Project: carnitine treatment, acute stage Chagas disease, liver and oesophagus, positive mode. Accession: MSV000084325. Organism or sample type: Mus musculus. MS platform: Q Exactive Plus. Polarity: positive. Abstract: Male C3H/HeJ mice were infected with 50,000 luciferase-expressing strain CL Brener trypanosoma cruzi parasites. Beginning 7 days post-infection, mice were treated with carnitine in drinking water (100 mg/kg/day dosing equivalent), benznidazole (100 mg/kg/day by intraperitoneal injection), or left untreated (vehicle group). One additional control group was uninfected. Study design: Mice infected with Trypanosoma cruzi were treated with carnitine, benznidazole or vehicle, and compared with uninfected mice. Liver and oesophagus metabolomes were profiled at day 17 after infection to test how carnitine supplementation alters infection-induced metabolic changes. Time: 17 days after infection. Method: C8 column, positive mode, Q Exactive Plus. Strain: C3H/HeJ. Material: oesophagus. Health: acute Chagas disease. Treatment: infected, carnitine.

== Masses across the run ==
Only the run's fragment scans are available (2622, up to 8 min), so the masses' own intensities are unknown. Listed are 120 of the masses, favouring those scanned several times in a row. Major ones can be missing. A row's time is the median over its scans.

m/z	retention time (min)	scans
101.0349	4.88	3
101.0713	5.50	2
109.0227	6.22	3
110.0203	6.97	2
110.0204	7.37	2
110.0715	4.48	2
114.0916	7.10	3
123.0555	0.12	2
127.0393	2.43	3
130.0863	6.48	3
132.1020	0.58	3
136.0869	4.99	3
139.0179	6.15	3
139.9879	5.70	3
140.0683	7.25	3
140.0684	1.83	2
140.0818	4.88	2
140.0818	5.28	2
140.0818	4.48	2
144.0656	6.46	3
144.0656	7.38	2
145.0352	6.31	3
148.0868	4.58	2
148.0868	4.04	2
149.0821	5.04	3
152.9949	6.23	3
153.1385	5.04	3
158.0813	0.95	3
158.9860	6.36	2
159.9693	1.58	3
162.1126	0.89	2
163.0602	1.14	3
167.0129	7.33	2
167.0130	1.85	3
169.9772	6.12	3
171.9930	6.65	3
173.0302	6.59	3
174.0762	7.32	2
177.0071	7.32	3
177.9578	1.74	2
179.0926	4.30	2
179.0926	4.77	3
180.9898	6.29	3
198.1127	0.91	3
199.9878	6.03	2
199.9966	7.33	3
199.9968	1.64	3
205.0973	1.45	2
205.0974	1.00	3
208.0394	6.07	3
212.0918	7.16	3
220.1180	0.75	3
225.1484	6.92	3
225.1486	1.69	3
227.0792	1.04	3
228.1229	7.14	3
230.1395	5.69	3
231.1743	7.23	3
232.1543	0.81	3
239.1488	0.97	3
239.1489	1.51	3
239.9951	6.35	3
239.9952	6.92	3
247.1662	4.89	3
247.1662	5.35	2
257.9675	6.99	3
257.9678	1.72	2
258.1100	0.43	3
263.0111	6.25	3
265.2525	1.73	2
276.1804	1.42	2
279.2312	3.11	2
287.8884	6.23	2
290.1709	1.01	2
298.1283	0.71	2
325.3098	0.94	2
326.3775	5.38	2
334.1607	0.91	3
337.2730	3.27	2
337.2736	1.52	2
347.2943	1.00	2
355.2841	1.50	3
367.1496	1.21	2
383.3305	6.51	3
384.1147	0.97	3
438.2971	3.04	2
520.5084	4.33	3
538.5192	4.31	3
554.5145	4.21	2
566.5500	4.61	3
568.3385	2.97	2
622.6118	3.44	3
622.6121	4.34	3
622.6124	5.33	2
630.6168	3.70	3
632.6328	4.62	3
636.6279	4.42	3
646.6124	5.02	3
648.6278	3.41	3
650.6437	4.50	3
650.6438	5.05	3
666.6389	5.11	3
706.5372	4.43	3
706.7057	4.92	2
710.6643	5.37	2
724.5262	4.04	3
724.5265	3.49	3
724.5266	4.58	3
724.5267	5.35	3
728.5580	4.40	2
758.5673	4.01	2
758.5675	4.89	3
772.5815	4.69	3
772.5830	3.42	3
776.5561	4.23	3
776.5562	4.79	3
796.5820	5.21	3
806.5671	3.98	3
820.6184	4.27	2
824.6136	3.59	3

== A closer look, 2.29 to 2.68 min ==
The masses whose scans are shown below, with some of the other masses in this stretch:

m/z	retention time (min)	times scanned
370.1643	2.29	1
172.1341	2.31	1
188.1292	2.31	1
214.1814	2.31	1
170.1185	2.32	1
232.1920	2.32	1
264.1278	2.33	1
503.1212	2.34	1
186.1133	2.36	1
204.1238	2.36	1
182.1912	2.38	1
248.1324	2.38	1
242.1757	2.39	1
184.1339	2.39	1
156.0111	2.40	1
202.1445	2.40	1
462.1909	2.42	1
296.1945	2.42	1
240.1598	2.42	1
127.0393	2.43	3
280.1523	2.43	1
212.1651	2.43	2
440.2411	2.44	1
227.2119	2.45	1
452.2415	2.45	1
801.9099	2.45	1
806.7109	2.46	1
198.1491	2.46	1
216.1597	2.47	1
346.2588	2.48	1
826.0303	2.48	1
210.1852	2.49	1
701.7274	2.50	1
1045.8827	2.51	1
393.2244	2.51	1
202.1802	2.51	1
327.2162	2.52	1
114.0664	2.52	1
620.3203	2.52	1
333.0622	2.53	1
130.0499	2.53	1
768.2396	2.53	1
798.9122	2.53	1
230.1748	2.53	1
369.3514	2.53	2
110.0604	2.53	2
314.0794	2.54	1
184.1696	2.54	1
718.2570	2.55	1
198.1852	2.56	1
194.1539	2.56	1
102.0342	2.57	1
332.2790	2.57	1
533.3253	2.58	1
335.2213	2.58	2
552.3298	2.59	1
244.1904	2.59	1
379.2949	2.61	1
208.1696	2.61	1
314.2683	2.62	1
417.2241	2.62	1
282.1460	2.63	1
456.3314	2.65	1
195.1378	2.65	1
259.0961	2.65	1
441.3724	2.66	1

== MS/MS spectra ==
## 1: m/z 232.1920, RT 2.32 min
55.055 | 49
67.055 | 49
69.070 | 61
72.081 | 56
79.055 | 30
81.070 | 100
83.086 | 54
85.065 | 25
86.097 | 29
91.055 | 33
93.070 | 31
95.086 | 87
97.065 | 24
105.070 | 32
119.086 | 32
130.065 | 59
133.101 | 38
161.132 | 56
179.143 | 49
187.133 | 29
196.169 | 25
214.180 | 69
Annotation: Ion formula C12H26NO3+; adduct and structure open.
Peak formulas, by exact mass: m/z 55.055 C4H7+; m/z 67.055 C5H7+; m/z 69.070 C5H9+; m/z 72.081 C4H10N+; m/z 79.055 C6H7+; m/z 81.070 C6H9+; m/z 83.086 C6H11+; m/z 85.065 C5H9O+; m/z 86.097 C5H12N+; m/z 91.055 C7H7+; m/z 93.070 C7H9+; m/z 95.086 C7H11+; m/z 97.065 C6H9O+; m/z 105.070 C8H9+; m/z 119.086 C9H11+; m/z 133.101 C10H13+; m/z 161.132 C12H17+; m/z 179.143 C12H19O+ (loss of 2 H2O + NH3); m/z 187.133 C10H19O3+ (loss of C2H7N); m/z 196.169 C12H22NO+ (loss of 2 H2O); m/z 214.180 C12H24NO2+ (loss of H2O)

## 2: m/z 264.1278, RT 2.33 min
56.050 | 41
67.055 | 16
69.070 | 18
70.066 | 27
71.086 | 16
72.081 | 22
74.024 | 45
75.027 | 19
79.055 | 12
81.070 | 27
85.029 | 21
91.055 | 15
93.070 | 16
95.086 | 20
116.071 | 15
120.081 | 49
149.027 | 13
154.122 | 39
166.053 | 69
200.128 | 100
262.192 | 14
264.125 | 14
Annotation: C11H22NO4S+; most likely C11H21NO4S as [M+H]+. No structure assigned.
Peak formulas, by exact mass: m/z 56.050 C3H6N+; m/z 67.055 C5H7+; m/z 69.070 C5H9+; m/z 70.066 C4H8N+; m/z 71.086 C5H11+; m/z 72.081 C4H10N+; m/z 74.024 C2H4NO2+; m/z 79.055 C6H7+; m/z 81.070 C6H9+; m/z 85.029 C4H5O2+; m/z 91.055 C7H7+; m/z 93.070 C7H9+; m/z 95.086 C7H11+; m/z 116.071 C5H10NO2+; m/z 120.081 C8H10N+; m/z 149.027 C5H9O3S+; m/z 154.122 C9H16NO+; m/z 166.053 C5H12NO3S+ (loss of C6H10O); m/z 200.128 C10H18NO3+ (loss of CH4OS); m/z 264.125 C11H22NO4S+ precursor

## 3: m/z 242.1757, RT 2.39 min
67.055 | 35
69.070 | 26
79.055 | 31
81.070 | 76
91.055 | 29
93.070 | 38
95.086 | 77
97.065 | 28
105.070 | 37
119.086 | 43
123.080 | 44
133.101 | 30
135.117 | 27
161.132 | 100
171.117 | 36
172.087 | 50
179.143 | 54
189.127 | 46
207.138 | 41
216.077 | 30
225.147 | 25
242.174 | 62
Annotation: Ion formula C13H24NO3+; adduct and structure open.
Peak formulas, by exact mass: m/z 67.055 C5H7+; m/z 69.070 C5H9+; m/z 79.055 C6H7+; m/z 81.070 C6H9+; m/z 91.055 C7H7+; m/z 93.070 C7H9+; m/z 95.086 C7H11+; m/z 97.065 C6H9O+; m/z 105.070 C8H9+; m/z 119.086 C9H11+; m/z 123.080 C8H11O+; m/z 133.101 C10H13+; m/z 135.117 C10H15+; m/z 161.132 C12H17+; m/z 171.117 C13H15+; m/z 179.143 C12H19O+ (loss of CH5NO2); m/z 189.127 C13H17O+ (loss of 2 H2O + NH3); m/z 207.138 C13H19O2+ (loss of H2O + NH3); m/z 242.174 C13H24NO3+ precursor

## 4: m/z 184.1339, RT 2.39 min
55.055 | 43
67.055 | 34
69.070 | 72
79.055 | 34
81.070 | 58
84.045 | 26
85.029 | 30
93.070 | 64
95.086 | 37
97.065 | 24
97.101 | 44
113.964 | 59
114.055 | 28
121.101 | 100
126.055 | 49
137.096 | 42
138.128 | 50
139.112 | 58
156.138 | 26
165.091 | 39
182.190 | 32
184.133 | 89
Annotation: Ion formula C10H18NO2+; adduct and structure open.
Peak formulas, by exact mass: m/z 55.055 C4H7+; m/z 67.055 C5H7+; m/z 69.070 C5H9+; m/z 79.055 C6H7+; m/z 81.070 C6H9+; m/z 84.045 C4H6NO+; m/z 85.029 C4H5O2+ (loss of C6H13N); m/z 93.070 C7H9+ (loss of C3H9NO2); m/z 95.086 C7H11+ (loss of C3H7NO2); m/z 97.065 C6H9O+ (loss of C4H9NO); m/z 97.101 C7H13+ (loss of C3H5NO2); m/z 114.055 C5H8NO2+ (loss of C5H10); m/z 121.101 C9H13+ (loss of CH5NO2); m/z 126.055 C6H8NO2+ (loss of C4H10); m/z 137.096 C9H13O+ (loss of CH5NO); m/z 138.128 C9H16N+ (loss of CH2O2); m/z 139.112 C9H15O+ (loss of CH3NO); m/z 156.138 C9H18NO+ (loss of CO); m/z 184.133 C10H18NO2+ precursor

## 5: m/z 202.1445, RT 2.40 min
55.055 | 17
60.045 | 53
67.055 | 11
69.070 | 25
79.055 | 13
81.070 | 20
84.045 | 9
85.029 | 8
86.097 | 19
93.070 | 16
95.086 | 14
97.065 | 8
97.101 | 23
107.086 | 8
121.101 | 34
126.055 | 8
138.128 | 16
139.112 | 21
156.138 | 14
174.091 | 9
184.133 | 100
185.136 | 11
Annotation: Best ion formula, uncertain: C10H20NO3+.
Peak formulas, by exact mass: m/z 55.055 C4H7+; m/z 60.045 C2H6NO+; m/z 67.055 C5H7+; m/z 69.070 C5H9+; m/z 79.055 C6H7+; m/z 81.070 C6H9+; m/z 84.045 C4H6NO+; m/z 85.029 C4H5O2+; m/z 86.097 C5H12N+; m/z 93.070 C7H9+; m/z 95.086 C7H11+; m/z 97.065 C6H9O+; m/z 97.101 C7H13+; m/z 107.086 C8H11+; m/z 121.101 C9H13+; m/z 138.128 C9H16N+ (loss of CH2O2 + H2O); m/z 139.112 C9H15O+ (loss of CH5NO2); m/z 156.138 C9H18NO+ (loss of CH2O2); m/z 184.133 C10H18NO2+ (loss of H2O)

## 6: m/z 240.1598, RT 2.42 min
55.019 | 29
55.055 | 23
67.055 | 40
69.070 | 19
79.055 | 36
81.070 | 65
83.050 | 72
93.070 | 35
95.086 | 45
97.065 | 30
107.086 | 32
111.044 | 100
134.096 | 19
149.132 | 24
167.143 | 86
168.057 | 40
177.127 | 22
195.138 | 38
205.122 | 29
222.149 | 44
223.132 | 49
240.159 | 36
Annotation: Ion formula C13H22NO3+; adduct and structure open.
Peak formulas, by exact mass: m/z 55.019 C3H3O+; m/z 55.055 C4H7+; m/z 67.055 C5H7+; m/z 69.070 C5H9+; m/z 79.055 C6H7+; m/z 81.070 C6H9+; m/z 83.050 C5H7O+; m/z 93.070 C7H9+; m/z 95.086 C7H11+; m/z 97.065 C6H9O+; m/z 107.086 C8H11+; m/z 111.044 C6H7O2+; m/z 134.096 C9H12N+; m/z 149.132 C11H17+ (loss of C2H5NO3); m/z 167.143 C11H19O+ (loss of C2H3NO2); m/z 177.127 C12H17O+ (loss of CH5NO2); m/z 195.138 C12H19O2+ (loss of CH3NO); m/z 205.122 C13H17O2+ (loss of H2O + NH3); m/z 222.149 C13H20NO2+ (loss of H2O); m/z 240.159 C13H22NO3+ precursor

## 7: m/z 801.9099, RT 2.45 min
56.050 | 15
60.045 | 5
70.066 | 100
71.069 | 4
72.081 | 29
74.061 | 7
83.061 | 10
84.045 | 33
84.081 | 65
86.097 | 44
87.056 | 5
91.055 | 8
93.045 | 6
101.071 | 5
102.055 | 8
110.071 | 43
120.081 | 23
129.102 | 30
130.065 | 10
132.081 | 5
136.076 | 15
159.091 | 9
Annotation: Fragments with one fitting formula: 159.091 C10H11N2+, 130.065 C9H8N+, 120.081 C8H10N+, 110.071 C5H8N3+, 102.055 C4H8NO2+, 101.071 C4H9N2O+, 93.045 C5H5N2+, 91.055 C7H7+, 87.056 C3H7N2O+, 86.097 C5H12N+, 84.081 C5H10N+, 84.045 C4H6NO+, 83.061 C4H7N2+, 74.061 C3H8NO+, 72.081 C4H10N+, 70.066 C4H8N+, 60.045 C2H6NO+, 56.050 C3H6N+.

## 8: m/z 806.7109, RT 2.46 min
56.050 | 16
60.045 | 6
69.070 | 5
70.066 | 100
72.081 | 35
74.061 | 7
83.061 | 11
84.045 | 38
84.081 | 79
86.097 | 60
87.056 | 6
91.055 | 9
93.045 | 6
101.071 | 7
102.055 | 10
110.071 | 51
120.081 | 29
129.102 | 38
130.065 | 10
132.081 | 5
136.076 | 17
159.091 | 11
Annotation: Fragments with one fitting formula: 159.091 C10H11N2+, 132.081 C9H10N+, 130.065 C9H8N+, 120.081 C8H10N+, 110.071 C5H8N3+, 102.055 C4H8NO2+, 101.071 C4H9N2O+, 93.045 C5H5N2+, 91.055 C7H7+, 87.056 C3H7N2O+, 86.097 C5H12N+, 84.081 C5H10N+, 84.045 C4H6NO+, 83.061 C4H7N2+, 74.061 C3H8NO+, 72.081 C4H10N+, 70.066 C4H8N+, 60.045 C2H6NO+, 56.050 C3H6N+.

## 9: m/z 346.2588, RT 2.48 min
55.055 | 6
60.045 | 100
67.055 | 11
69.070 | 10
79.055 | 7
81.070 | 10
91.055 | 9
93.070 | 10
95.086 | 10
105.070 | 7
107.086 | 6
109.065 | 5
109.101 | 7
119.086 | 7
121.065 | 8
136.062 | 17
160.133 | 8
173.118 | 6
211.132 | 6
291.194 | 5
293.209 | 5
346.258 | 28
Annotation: Ion formula C18H36NO5+; adduct and structure open.
Peak formulas, by exact mass: m/z 55.055 C4H7+; m/z 60.045 C2H6NO+; m/z 67.055 C5H7+; m/z 69.070 C5H9+; m/z 79.055 C6H7+; m/z 81.070 C6H9+; m/z 91.055 C7H7+; m/z 93.070 C7H9+; m/z 95.086 C7H11+; m/z 105.070 C8H9+; m/z 107.086 C8H11+; m/z 109.065 C7H9O+; m/z 109.101 C8H13+; m/z 119.086 C9H11+; m/z 121.065 C8H9O+; m/z 160.133 C8H18NO2+; m/z 173.118 C9H17O3+; m/z 346.258 C18H36NO5+ precursor

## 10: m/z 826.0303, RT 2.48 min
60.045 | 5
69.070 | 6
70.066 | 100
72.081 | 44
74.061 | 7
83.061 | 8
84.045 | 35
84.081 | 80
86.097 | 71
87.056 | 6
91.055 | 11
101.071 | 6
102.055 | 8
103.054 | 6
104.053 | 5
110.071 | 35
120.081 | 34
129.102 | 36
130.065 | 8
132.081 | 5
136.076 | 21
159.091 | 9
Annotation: Fragments with one fitting formula: 159.091 C10H11N2+, 130.065 C9H8N+, 120.081 C8H10N+, 110.071 C5H8N3+, 103.054 C8H7+, 102.055 C4H8NO2+, 101.071 C4H9N2O+, 91.055 C7H7+, 87.056 C3H7N2O+, 86.097 C5H12N+, 84.081 C5H10N+, 84.045 C4H6NO+, 83.061 C4H7N2+, 74.061 C3H8NO+, 72.081 C4H10N+, 70.066 C4H8N+, 69.070 C5H9+, 60.045 C2H6NO+.

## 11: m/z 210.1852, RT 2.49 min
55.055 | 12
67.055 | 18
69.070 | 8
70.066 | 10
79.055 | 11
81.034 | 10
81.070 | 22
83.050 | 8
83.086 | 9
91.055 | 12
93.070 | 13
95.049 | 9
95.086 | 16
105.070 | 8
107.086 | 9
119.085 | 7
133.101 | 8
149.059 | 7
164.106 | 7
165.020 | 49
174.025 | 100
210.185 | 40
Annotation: Ion formula C13H24NO+; adduct and structure open. This ion alone may not settle the call.

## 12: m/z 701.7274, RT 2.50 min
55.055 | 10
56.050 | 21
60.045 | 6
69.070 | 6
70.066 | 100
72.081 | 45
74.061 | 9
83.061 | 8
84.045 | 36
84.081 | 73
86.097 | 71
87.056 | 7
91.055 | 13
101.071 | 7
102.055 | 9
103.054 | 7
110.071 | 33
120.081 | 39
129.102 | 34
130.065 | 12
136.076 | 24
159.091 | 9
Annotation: Candidate ion formulas, none certain: C47H93N2O+, score 0.50. Top candidate: [M+H]+ of C47H92N2O. Under C47H93N2O+: assigned product ions: 136.076 C8H10NO+, 129.102 C6H13N2O+, 120.081 C8H10N+, 103.054 C8H7+, 101.071 C4H9N2O+, 91.055 C7H7+, 87.056 C3H7N2O+, 86.097 C5H12N+, 84.081 C5H10N+, 84.045 C4H6NO+, 83.061 C4H7N2+, 74.061 C3H8NO+, 72.081 C4H10N+, 70.066 C4H8N+, 69.070 C5H9+, 60.045 C2H6NO+, 56.050 C3H6N+, 55.055 C4H7+.

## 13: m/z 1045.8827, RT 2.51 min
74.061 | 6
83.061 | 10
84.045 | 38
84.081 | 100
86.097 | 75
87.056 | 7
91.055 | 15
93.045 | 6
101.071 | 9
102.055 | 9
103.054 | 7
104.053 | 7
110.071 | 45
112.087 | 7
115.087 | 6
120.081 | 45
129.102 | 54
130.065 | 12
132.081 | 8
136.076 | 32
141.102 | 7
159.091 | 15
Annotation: Fragments with one fitting formula: 159.091 C10H11N2+, 132.081 C9H10N+, 130.065 C9H8N+, 120.081 C8H10N+, 115.087 C5H11N2O+, 112.087 C5H10N3+, 110.071 C5H8N3+, 103.054 C8H7+, 102.055 C4H8NO2+, 101.071 C4H9N2O+, 93.045 C5H5N2+, 91.055 C7H7+, 87.056 C3H7N2O+, 86.097 C5H12N+, 84.081 C5H10N+, 84.045 C4H6NO+, 83.061 C4H7N2+, 74.061 C3H8NO+.

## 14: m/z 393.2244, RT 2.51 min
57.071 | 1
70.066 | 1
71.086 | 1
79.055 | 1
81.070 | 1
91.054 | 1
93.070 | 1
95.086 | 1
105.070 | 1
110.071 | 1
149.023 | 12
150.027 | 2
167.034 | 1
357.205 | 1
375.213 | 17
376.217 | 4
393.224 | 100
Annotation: C20H34NaO6+; most likely C20H34O6 as [M+Na]+. No structure assigned. This scan alone may not settle the call.
Peak formulas, by exact mass: m/z 57.071 C4H9+; m/z 71.086 C5H11+; m/z 79.055 C6H7+; m/z 81.070 C6H9+; m/z 91.054 C7H7+; m/z 93.070 C7H9+; m/z 95.086 C7H11+; m/z 105.070 C8H9+; m/z 149.023 C8H5O3+; m/z 167.034 C8H7O4+; m/z 375.213 C20H32NaO5+ (loss of H2O); m/z 393.224 C20H34NaO6+ precursor

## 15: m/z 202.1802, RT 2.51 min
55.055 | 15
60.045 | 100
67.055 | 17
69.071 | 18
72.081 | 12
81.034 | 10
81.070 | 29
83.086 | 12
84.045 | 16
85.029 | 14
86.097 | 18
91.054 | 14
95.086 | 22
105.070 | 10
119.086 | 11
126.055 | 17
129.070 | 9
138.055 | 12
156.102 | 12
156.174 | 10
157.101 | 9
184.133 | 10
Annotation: Best ion formula, uncertain: C11H24NO2+.
Peak formulas, by exact mass: m/z 55.055 C4H7+; m/z 60.045 C2H6NO+; m/z 67.055 C5H7+; m/z 69.071 C5H9+; m/z 72.081 C4H10N+; m/z 81.034 C5H5O+; m/z 81.070 C6H9+; m/z 83.086 C6H11+; m/z 84.045 C4H6NO+; m/z 85.029 C4H5O2+; m/z 86.097 C5H12N+; m/z 91.054 C7H7+; m/z 95.086 C7H11+; m/z 105.070 C8H9+; m/z 156.174 C10H22N+ (loss of CH2O2)

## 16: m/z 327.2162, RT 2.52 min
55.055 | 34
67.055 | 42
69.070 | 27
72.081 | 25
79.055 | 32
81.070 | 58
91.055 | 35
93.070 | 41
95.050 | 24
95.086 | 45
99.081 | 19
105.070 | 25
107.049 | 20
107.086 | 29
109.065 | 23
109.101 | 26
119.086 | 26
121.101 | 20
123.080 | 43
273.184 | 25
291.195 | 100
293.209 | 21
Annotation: Fragments with one fitting formula: 121.101 C9H13+, 119.086 C9H11+, 109.101 C8H13+, 109.065 C7H9O+, 107.086 C8H11+, 107.049 C7H7O+, 105.070 C8H9+, 99.081 C6H11O+, 95.086 C7H11+, 95.050 C6H7O+, 93.070 C7H9+, 91.055 C7H7+, 81.070 C6H9+, 79.055 C6H7+, 72.081 C4H10N+, 69.070 C5H9+, 67.055 C5H7+, 55.055 C4H7+.

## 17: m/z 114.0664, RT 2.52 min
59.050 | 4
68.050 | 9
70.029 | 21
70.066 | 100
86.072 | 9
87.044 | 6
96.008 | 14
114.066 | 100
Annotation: C4H8N3O+; most likely C4H7N3O as [M+H]+. No structure assigned.

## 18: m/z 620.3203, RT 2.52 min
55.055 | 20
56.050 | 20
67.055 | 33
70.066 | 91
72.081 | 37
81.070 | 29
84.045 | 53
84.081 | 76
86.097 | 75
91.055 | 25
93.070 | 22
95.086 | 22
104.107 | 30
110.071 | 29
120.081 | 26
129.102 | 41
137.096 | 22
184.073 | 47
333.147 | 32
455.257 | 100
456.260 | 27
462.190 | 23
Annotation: Fragments with one fitting formula: 120.081 C8H10N+, 110.071 C5H8N3+, 104.107 C5H14NO+, 95.086 C7H11+, 93.070 C7H9+, 91.055 C7H7+, 86.097 C5H12N+, 84.081 C5H10N+, 84.045 C4H6NO+, 81.070 C6H9+, 72.081 C4H10N+, 70.066 C4H8N+, 67.055 C5H7+, 56.050 C3H6N+, 55.055 C4H7+.

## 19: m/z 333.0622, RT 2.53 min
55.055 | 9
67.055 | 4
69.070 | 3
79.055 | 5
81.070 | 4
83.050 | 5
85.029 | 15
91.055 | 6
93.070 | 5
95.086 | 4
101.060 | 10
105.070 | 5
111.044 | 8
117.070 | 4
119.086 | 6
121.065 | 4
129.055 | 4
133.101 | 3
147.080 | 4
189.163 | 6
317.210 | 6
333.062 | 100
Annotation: Fragments with one fitting formula: 133.101 C10H13+, 119.086 C9H11+, 117.070 C9H9+, 111.044 C6H7O2+, 105.070 C8H9+, 101.060 C5H9O2+, 95.086 C7H11+, 93.070 C7H9+, 91.055 C7H7+, 85.029 C4H5O2+, 83.050 C5H7O+, 81.070 C6H9+, 79.055 C6H7+, 69.070 C5H9+, 67.055 C5H7+, 55.055 C4H7+.

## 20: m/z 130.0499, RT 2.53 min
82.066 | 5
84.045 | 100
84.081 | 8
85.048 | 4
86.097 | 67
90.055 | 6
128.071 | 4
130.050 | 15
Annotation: [M+H]+ of C5H7NO3; probably Pyroglutamic acid, O=C1CCC(C(=O)O)N1 or a near isomer. Class: Carboxylic acids and derivatives.
Peak formulas, by exact mass: m/z 84.045 C4H6NO+ (loss of CH2O2); m/z 130.050 C5H8NO3+ precursor
Candidates for C5H7NO3 [M+H]+, with the chance of each: Pyroglutamic acid, O=C1CCC(C(=O)O)N1: 38%; 4-hydroxy-2,3-dihydro-1H-pyrrole-2-carboxylic acid, O=C(O)C1CC(O)=CN1: 3%; other: 59%

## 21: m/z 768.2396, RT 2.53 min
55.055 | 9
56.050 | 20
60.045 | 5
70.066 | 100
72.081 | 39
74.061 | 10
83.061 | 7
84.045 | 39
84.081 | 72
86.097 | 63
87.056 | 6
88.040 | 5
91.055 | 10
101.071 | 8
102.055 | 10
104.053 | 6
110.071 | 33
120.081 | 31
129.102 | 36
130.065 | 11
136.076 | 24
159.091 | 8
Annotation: Fragments with one fitting formula: 159.091 C10H11N2+, 130.065 C9H8N+, 120.081 C8H10N+, 110.071 C5H8N3+, 102.055 C4H8NO2+, 101.071 C4H9N2O+, 91.055 C7H7+, 88.040 C3H6NO2+, 87.056 C3H7N2O+, 86.097 C5H12N+, 84.081 C5H10N+, 84.045 C4H6NO+, 83.061 C4H7N2+, 74.061 C3H8NO+, 72.081 C4H10N+, 70.066 C4H8N+, 60.045 C2H6NO+, 56.050 C3H6N+, 55.055 C4H7+.

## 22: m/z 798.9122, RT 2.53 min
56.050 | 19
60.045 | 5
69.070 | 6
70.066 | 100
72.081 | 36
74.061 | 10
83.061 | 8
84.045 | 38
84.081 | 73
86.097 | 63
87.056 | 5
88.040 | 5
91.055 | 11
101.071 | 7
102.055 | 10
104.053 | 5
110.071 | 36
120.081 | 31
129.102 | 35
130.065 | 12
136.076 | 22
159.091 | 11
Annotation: Fragments with one fitting formula: 159.091 C10H11N2+, 130.065 C9H8N+, 120.081 C8H10N+, 110.071 C5H8N3+, 102.055 C4H8NO2+, 101.071 C4H9N2O+, 91.055 C7H7+, 87.056 C3H7N2O+, 86.097 C5H12N+, 84.081 C5H10N+, 84.045 C4H6NO+, 83.061 C4H7N2+, 74.061 C3H8NO+, 72.081 C4H10N+, 70.066 C4H8N+, 69.070 C5H9+, 56.050 C3H6N+.

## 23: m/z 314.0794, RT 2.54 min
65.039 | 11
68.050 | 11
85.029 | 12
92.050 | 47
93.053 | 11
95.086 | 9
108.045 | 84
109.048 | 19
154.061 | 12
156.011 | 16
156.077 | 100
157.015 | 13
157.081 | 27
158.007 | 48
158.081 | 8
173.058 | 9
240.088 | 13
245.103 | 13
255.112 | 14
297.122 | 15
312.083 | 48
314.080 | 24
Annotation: Fragments with one fitting formula: 156.077 C6H10N3O2+, 154.061 C6H8N3O2+, 108.045 C6H6NO+, 95.086 C7H11+, 92.050 C6H6N+, 85.029 C4H5O2+, 68.050 C4H6N+, 65.039 C5H5+.

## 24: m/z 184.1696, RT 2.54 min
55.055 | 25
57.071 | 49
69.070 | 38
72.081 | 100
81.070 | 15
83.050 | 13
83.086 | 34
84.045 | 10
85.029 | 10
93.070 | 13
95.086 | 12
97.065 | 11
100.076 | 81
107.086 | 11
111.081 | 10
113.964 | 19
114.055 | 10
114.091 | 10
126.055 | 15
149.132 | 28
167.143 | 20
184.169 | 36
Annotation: Best ion formula, uncertain: C11H22NO+.
Peak formulas, by exact mass: m/z 55.055 C4H7+; m/z 57.071 C4H9+; m/z 69.070 C5H9+; m/z 72.081 C4H10N+; m/z 81.070 C6H9+; m/z 83.050 C5H7O+; m/z 83.086 C6H11+; m/z 84.045 C4H6NO+; m/z 93.070 C7H9+; m/z 95.086 C7H11+ (loss of C4H11NO); m/z 97.065 C6H9O+ (loss of C5H13N); m/z 100.076 C5H10NO+ (loss of C6H12); m/z 107.086 C8H11+; m/z 111.081 C7H11O+ (loss of C4H11N); m/z 114.091 C6H12NO+ (loss of C5H10); m/z 149.132 C11H17+ (loss of H2O + NH3); m/z 167.143 C11H19O+ (loss of NH3); m/z 184.169 C11H22NO+ precursor

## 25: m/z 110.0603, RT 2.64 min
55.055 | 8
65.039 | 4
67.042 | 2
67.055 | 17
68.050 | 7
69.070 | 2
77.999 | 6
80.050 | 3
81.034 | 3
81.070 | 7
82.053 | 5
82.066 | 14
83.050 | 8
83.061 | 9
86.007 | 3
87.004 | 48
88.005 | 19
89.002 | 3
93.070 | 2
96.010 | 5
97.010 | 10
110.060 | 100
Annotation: Ion formula C6H8NO+; adduct and structure open. This scan alone may not settle the call.

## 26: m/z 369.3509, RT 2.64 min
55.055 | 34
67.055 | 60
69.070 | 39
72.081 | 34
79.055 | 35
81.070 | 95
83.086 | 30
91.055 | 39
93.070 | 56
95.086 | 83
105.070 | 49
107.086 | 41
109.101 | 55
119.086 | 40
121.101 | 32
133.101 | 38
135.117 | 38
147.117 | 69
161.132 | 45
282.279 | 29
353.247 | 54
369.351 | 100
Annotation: Fragments with one fitting formula: 161.132 C12H17+, 147.117 C11H15+, 135.117 C10H15+, 133.101 C10H13+, 121.101 C9H13+, 119.086 C9H11+, 109.101 C8H13+, 107.086 C8H11+, 105.070 C8H9+, 95.086 C7H11+, 93.070 C7H9+, 91.055 C7H7+, 83.086 C6H11+, 81.070 C6H9+, 79.055 C6H7+, 72.081 C4H10N+, 69.070 C5H9+, 67.055 C5H7+, 55.055 C4H7+.

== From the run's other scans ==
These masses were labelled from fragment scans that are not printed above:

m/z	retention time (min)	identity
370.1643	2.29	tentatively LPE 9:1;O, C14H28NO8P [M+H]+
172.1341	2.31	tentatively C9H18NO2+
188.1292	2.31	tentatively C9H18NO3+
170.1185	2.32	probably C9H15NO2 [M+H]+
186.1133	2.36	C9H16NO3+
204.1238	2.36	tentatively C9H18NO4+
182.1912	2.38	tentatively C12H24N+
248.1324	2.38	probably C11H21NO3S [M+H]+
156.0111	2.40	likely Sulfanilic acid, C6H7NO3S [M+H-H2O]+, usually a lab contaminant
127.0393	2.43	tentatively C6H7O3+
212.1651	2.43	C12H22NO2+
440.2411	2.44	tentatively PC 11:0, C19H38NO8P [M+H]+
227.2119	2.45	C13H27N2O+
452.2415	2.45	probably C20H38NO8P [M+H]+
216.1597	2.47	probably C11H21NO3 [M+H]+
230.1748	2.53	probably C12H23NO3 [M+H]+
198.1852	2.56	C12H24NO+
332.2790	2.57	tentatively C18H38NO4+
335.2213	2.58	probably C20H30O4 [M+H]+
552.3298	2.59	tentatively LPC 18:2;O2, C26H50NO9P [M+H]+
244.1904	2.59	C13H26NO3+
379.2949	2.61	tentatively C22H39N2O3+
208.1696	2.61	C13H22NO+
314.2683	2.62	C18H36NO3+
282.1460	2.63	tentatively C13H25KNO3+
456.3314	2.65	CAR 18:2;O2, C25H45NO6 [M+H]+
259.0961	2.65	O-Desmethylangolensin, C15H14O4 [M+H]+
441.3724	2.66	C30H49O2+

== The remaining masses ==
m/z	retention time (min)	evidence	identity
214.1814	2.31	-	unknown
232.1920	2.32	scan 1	C12H26NO3+
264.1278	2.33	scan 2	probably C11H21NO4S [M+H]+
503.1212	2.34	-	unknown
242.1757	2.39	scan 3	C13H24NO3+
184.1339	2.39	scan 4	C10H18NO2+
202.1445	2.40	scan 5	tentatively C10H20NO3+
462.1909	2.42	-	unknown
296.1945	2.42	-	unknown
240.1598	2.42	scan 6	C13H22NO3+
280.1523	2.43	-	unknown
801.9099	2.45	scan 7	unknown
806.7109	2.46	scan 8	unknown
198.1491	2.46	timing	probably [M+H-H2O]+ of the molecule that gives 216.1597 (C11H21NO3)
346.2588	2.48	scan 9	C18H36NO5+
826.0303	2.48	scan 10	unknown
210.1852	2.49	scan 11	probably C13H24NO+
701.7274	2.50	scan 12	unknown
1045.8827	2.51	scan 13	unknown
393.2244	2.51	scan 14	probably C20H34O6 [M+Na]+
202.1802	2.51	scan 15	tentatively C11H24NO2+
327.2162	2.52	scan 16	unknown
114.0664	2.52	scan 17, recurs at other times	probably C4H7N3O [M+H]+ (perhaps background, or a peak's tail)
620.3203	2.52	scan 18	unknown
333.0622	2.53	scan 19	unknown
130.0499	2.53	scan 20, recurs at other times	likely Pyroglutamic acid or an isomer, C5H7NO3 [M+H]+ (perhaps background, or a peak's tail)
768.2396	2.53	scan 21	unknown
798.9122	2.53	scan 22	unknown
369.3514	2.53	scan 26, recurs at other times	unknown (perhaps background, or a peak's tail)
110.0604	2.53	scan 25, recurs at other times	probably C6H8NO+ (perhaps background, or a peak's tail)
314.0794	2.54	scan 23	unknown
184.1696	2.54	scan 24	tentatively C11H22NO+
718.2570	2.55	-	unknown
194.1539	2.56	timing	probably [M+H-2H2O]+ of the molecule that gives 230.1748 (C12H23NO3)
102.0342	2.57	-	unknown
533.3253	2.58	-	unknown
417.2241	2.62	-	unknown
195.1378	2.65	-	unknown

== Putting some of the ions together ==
- At 2.47 min, 2 masses probably come from one molecule, C11H21NO3: 216.1597 [M+H]+ and 198.1491 [M+H-H2O]+.
- At 2.53 min, 2 masses probably come from one molecule, C12H23NO3: 230.1748 [M+H]+ and 194.1539 [M+H-2H2O]+.